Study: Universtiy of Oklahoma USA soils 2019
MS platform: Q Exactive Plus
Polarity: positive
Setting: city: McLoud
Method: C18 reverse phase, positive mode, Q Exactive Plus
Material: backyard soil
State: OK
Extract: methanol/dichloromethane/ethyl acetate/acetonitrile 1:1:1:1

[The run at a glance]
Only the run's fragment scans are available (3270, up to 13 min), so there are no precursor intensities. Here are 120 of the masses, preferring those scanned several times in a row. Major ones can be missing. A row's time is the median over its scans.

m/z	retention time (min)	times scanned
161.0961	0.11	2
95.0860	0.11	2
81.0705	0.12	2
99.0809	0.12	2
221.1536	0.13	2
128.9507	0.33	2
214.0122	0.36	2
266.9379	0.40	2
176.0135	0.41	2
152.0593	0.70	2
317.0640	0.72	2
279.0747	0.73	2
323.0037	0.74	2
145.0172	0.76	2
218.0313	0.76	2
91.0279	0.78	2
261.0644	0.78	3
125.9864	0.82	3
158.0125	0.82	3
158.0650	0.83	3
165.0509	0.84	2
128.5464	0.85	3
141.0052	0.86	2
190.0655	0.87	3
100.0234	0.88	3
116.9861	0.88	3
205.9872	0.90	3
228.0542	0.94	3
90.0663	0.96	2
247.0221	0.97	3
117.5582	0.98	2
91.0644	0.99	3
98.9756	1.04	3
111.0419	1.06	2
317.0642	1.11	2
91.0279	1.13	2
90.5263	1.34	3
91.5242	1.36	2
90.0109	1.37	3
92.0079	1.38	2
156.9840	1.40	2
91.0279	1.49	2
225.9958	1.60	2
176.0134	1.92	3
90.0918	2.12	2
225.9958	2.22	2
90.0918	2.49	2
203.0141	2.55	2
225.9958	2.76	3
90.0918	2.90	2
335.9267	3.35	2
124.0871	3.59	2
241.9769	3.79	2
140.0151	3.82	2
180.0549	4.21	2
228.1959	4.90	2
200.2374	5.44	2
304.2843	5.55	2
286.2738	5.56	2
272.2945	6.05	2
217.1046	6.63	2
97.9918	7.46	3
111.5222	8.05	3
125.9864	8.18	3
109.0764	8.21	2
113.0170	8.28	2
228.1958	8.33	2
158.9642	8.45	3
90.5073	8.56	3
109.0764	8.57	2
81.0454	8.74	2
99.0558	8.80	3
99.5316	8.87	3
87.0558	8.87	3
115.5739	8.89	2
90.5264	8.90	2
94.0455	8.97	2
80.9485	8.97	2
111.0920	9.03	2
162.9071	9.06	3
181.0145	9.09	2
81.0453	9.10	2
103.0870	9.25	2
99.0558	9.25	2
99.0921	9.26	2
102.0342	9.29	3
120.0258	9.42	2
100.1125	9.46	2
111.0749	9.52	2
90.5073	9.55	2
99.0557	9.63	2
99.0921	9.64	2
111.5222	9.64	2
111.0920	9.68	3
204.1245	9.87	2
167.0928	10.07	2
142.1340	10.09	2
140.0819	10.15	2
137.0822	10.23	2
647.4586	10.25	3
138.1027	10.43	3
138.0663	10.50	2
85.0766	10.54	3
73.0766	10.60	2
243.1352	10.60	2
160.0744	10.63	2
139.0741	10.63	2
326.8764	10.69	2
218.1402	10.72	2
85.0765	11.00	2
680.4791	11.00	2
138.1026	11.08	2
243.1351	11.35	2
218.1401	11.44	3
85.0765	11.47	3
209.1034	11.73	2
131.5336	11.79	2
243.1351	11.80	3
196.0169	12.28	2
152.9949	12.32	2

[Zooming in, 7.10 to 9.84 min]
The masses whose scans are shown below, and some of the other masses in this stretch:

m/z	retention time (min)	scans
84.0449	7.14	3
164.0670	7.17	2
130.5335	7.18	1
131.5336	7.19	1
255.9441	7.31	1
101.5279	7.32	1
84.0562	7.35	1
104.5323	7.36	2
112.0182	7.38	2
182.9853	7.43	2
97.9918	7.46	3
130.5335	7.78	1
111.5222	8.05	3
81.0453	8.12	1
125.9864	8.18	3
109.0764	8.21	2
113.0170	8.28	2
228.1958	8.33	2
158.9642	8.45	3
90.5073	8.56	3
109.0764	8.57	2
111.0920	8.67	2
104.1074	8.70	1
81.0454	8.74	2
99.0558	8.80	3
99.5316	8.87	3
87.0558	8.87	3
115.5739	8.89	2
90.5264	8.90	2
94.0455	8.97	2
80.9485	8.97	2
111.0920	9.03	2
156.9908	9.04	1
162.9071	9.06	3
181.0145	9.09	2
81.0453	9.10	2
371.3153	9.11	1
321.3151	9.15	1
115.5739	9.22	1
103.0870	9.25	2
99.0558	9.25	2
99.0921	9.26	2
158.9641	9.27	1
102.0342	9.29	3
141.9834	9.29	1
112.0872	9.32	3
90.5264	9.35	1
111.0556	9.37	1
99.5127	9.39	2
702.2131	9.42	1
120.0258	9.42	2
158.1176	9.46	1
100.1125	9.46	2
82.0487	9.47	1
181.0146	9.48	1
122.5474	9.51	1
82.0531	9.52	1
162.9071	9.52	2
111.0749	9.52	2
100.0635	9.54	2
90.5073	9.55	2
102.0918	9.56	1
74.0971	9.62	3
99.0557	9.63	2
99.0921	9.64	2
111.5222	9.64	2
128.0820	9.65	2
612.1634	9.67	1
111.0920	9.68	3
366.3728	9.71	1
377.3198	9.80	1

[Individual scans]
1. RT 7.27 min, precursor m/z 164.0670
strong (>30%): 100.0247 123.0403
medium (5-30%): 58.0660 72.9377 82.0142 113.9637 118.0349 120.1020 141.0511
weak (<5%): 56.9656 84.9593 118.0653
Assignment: Likely magnesium adduct ion: MgC6H10N3O+. Estimated probability 0.56.

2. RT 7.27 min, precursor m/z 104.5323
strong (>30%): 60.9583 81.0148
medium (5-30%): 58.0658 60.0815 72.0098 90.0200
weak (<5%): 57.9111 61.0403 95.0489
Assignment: Unknown.

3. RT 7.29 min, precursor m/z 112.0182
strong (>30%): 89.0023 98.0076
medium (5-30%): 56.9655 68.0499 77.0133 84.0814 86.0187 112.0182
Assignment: No annotation.

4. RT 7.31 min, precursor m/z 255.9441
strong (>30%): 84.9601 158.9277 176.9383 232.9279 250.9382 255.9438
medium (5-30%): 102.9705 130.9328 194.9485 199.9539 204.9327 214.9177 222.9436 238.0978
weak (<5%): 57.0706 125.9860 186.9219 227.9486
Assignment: Reads as inorganic or metal-containing ion. Estimated probability 0.80.

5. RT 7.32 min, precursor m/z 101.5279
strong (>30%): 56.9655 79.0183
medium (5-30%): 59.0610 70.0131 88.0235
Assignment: Unknown.

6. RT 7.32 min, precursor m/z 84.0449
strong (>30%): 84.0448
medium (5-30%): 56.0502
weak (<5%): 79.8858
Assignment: Mass differences fit CO to 56.0502. Composition C4H6NO+; not identified further. A better scan would help confirm this. Estimated probability 0.98.

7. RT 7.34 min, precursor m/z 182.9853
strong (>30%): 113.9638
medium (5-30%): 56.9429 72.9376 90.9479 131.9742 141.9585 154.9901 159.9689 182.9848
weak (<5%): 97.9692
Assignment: Reads as inorganic or metal-containing ion. Estimated probability 0.80.

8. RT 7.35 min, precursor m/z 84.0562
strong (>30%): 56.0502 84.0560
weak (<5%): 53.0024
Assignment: Best ion formula, uncertain: C3H6N3+.

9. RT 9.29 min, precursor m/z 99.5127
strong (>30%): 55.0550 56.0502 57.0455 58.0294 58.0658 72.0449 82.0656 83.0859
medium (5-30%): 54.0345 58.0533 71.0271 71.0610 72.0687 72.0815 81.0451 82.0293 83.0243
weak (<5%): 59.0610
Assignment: Unknown.

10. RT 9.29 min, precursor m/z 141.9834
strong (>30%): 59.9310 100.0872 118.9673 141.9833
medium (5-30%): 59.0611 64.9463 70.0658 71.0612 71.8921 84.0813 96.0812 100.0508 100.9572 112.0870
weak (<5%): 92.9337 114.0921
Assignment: Unknown.

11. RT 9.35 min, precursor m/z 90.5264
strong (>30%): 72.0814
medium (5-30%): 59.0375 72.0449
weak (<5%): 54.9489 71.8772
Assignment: Unknown.

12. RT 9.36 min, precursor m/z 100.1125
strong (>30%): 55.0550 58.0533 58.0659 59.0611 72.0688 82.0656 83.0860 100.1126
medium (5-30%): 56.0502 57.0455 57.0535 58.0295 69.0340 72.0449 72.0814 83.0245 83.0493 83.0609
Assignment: Mass differences fit NH3 to 83.0860, C2H4 to 72.0814, C3H6 to 58.0659, C2H7N to 55.0550. Likely formula C6H13N ([M+H]+, ion C6H14N+).

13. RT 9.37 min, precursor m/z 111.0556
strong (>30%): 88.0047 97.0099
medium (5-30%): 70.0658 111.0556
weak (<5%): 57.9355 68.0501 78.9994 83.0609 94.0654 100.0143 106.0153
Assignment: Best ion formula, uncertain: C5H7N2O+. The call may need more than this one scan. Some main peaks are unassigned, so the spectrum may be mixed.

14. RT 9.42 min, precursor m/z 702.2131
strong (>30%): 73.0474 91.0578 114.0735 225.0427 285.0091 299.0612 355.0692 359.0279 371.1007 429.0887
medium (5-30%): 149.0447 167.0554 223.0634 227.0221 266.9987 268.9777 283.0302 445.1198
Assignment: Reads as siloxane background ion. Estimated probability 0.95.

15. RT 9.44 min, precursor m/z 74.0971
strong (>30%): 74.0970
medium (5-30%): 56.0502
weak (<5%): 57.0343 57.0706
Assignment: Mass differences fit NH3 to 57.0706. Best ion formula, uncertain: C4H12N+.

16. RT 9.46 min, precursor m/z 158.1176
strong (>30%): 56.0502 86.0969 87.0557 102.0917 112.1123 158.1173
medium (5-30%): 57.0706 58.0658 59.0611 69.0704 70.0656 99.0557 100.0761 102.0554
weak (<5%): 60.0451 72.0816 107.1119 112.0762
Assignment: Mass differences fit CH2O2 to 112.1123, C4H8 to 102.0554. Likely formula C8H15NO2 ([M+H]+, ion C8H16NO2+). Estimated probability 0.86.
Chance of each structure for C8H15NO2 [M+H]+:
2-(ethenylamino)-4-methylpentanoic acid, C=CNC(CC(C)C)C(=O)O: 0.13
2-methyl-4-(2-methylpropyl)-1,3-oxazolidin-5-one, CC(C)CC1NC(C)OC1=O: 0.04
something else: 0.83

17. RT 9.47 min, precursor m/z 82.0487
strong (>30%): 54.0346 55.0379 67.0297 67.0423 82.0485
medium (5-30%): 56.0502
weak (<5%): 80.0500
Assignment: Mass differences fit HCN to 55.0379.

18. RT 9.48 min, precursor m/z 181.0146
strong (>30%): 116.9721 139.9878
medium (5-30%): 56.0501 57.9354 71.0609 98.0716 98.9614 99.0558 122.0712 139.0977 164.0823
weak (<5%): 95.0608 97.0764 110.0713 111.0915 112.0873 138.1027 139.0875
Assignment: Reads as inorganic or metal-containing ion. Estimated probability 0.80.

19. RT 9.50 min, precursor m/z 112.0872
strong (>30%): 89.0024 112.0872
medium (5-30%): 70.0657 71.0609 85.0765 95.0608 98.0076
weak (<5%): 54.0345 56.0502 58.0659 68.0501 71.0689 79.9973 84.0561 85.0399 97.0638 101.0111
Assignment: Mass differences fit NH3 to 95.0608, HCN to 85.0765. Composition C5H10N3+; not identified further.

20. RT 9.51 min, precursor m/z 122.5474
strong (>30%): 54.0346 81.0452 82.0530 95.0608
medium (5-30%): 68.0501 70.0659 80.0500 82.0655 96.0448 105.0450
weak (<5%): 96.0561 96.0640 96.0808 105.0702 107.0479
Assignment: Not annotated.

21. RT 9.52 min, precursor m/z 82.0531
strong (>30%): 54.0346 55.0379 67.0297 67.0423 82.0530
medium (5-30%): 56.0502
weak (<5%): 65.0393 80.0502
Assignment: By mass alone: 67.0297 C3H3N2+, 54.0346 C3H4N+.

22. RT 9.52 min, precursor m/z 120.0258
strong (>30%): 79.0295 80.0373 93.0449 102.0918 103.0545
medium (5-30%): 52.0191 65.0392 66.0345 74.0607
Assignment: Unassigned.

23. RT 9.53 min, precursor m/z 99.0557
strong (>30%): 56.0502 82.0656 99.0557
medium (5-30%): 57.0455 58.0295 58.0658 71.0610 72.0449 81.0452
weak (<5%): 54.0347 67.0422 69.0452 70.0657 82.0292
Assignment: Mass differences fit H2O to 81.0452, HCN to 72.0449, C2H2O to 57.0455, HNCO to 56.0502. Likely formula C4H6N2O ([M+H]+, ion C4H7N2O+). Estimated probability 0.87.

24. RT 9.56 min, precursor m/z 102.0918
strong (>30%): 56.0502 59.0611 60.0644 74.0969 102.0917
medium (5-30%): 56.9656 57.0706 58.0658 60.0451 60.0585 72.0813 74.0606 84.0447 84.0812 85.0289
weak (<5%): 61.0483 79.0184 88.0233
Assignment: Mass differences fit CO to 74.0969, C3H6 to 60.0451, CH3NO to 57.0706, C2H6O to 56.0502. Composition C5H12NO+; not identified further.

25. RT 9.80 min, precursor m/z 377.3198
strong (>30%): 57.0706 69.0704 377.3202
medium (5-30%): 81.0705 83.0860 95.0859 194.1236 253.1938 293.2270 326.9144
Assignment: Likely formula C28H44O2 ([M+H-2H2O]+, ion C28H41+). Estimated probability 0.77.
Chance of each structure for C28H44O2 [M+H-2H2O]+:
5,6-Epoxyergosterol, CC(C)C(C)C=CC(C)C1CCC2C3=CC4OC45CC(O)CCC5(C)C3CCC21C: 0.11
CC(C)C(C)C=CC(C)C1CCC2C3=CCC4(O)CC(O)CCC4(C)C3=CCC21C (in silico): 0.04
CC(C)C(C)C=CC(C)C1CCC2C3=CC(O)C4=CC(O)CCC4(C)C3CCC21C (in silico): 0.04
something else: 0.81

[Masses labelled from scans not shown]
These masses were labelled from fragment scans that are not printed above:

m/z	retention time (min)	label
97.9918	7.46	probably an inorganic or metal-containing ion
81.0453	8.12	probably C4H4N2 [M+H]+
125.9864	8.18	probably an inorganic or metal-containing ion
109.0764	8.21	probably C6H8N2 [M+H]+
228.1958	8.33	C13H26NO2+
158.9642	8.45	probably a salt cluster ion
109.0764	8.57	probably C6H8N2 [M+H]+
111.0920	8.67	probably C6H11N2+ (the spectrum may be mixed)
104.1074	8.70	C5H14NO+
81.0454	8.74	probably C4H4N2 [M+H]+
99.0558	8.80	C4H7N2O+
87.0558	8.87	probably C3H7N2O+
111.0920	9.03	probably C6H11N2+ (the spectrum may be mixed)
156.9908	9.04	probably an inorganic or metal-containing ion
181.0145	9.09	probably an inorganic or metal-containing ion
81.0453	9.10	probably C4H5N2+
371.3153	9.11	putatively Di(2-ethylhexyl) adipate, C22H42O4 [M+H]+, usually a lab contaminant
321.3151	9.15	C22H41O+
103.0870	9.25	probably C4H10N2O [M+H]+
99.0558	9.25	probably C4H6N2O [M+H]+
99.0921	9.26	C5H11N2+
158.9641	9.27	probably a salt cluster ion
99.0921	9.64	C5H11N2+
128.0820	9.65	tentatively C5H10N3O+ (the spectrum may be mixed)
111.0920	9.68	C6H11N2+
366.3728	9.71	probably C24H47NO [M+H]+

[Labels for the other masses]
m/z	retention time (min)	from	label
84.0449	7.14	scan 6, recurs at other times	probably C4H6NO+ (perhaps background, or a peak's tail)
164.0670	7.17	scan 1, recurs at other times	probably a magnesium adduct ion (perhaps background, or a peak's tail)
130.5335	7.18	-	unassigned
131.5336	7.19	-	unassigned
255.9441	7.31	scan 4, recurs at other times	probably an inorganic or metal-containing ion (perhaps background, or a peak's tail)
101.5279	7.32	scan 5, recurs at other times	unassigned (perhaps background, or a peak's tail)
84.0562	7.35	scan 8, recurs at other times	tentatively C3H6N3+ (perhaps background, or a peak's tail)
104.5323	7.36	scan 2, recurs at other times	unassigned (perhaps background, or a peak's tail)
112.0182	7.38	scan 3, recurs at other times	unassigned (perhaps background, or a peak's tail)
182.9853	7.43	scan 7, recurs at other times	probably an inorganic or metal-containing ion (perhaps background, or a peak's tail)
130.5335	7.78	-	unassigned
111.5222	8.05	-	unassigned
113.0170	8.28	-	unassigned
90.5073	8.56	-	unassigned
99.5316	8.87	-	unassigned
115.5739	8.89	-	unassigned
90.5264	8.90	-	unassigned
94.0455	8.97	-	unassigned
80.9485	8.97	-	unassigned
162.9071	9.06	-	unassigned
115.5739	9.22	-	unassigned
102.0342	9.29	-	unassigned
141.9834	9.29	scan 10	unassigned
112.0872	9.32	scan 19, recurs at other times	probably C5H10N3+ (perhaps background, or a peak's tail)
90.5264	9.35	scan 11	unassigned
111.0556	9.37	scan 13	tentatively C5H7N2O+ (the spectrum may be mixed)
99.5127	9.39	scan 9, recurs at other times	unassigned (perhaps background, or a peak's tail)
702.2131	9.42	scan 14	probably a siloxane background ion
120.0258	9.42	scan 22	unassigned
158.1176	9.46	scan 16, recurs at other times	probably C8H15NO2 [M+H]+ (perhaps background, or a peak's tail)
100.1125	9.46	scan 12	probably C6H13N [M+H]+
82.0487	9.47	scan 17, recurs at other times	unassigned (perhaps background, or a peak's tail)
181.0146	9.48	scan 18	probably an inorganic or metal-containing ion
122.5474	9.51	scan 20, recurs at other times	unassigned (perhaps background, or a peak's tail)
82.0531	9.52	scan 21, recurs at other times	unassigned (perhaps background, or a peak's tail)
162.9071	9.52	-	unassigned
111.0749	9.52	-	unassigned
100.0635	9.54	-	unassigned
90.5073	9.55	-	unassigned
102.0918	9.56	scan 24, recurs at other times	probably C5H12NO+ (perhaps background, or a peak's tail)
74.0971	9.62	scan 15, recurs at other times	tentatively C4H12N+ (perhaps background, or a peak's tail)
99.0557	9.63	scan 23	probably C4H6N2O [M+H]+
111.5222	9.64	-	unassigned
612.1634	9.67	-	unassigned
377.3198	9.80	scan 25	probably C28H44O2 [M+H-2H2O]+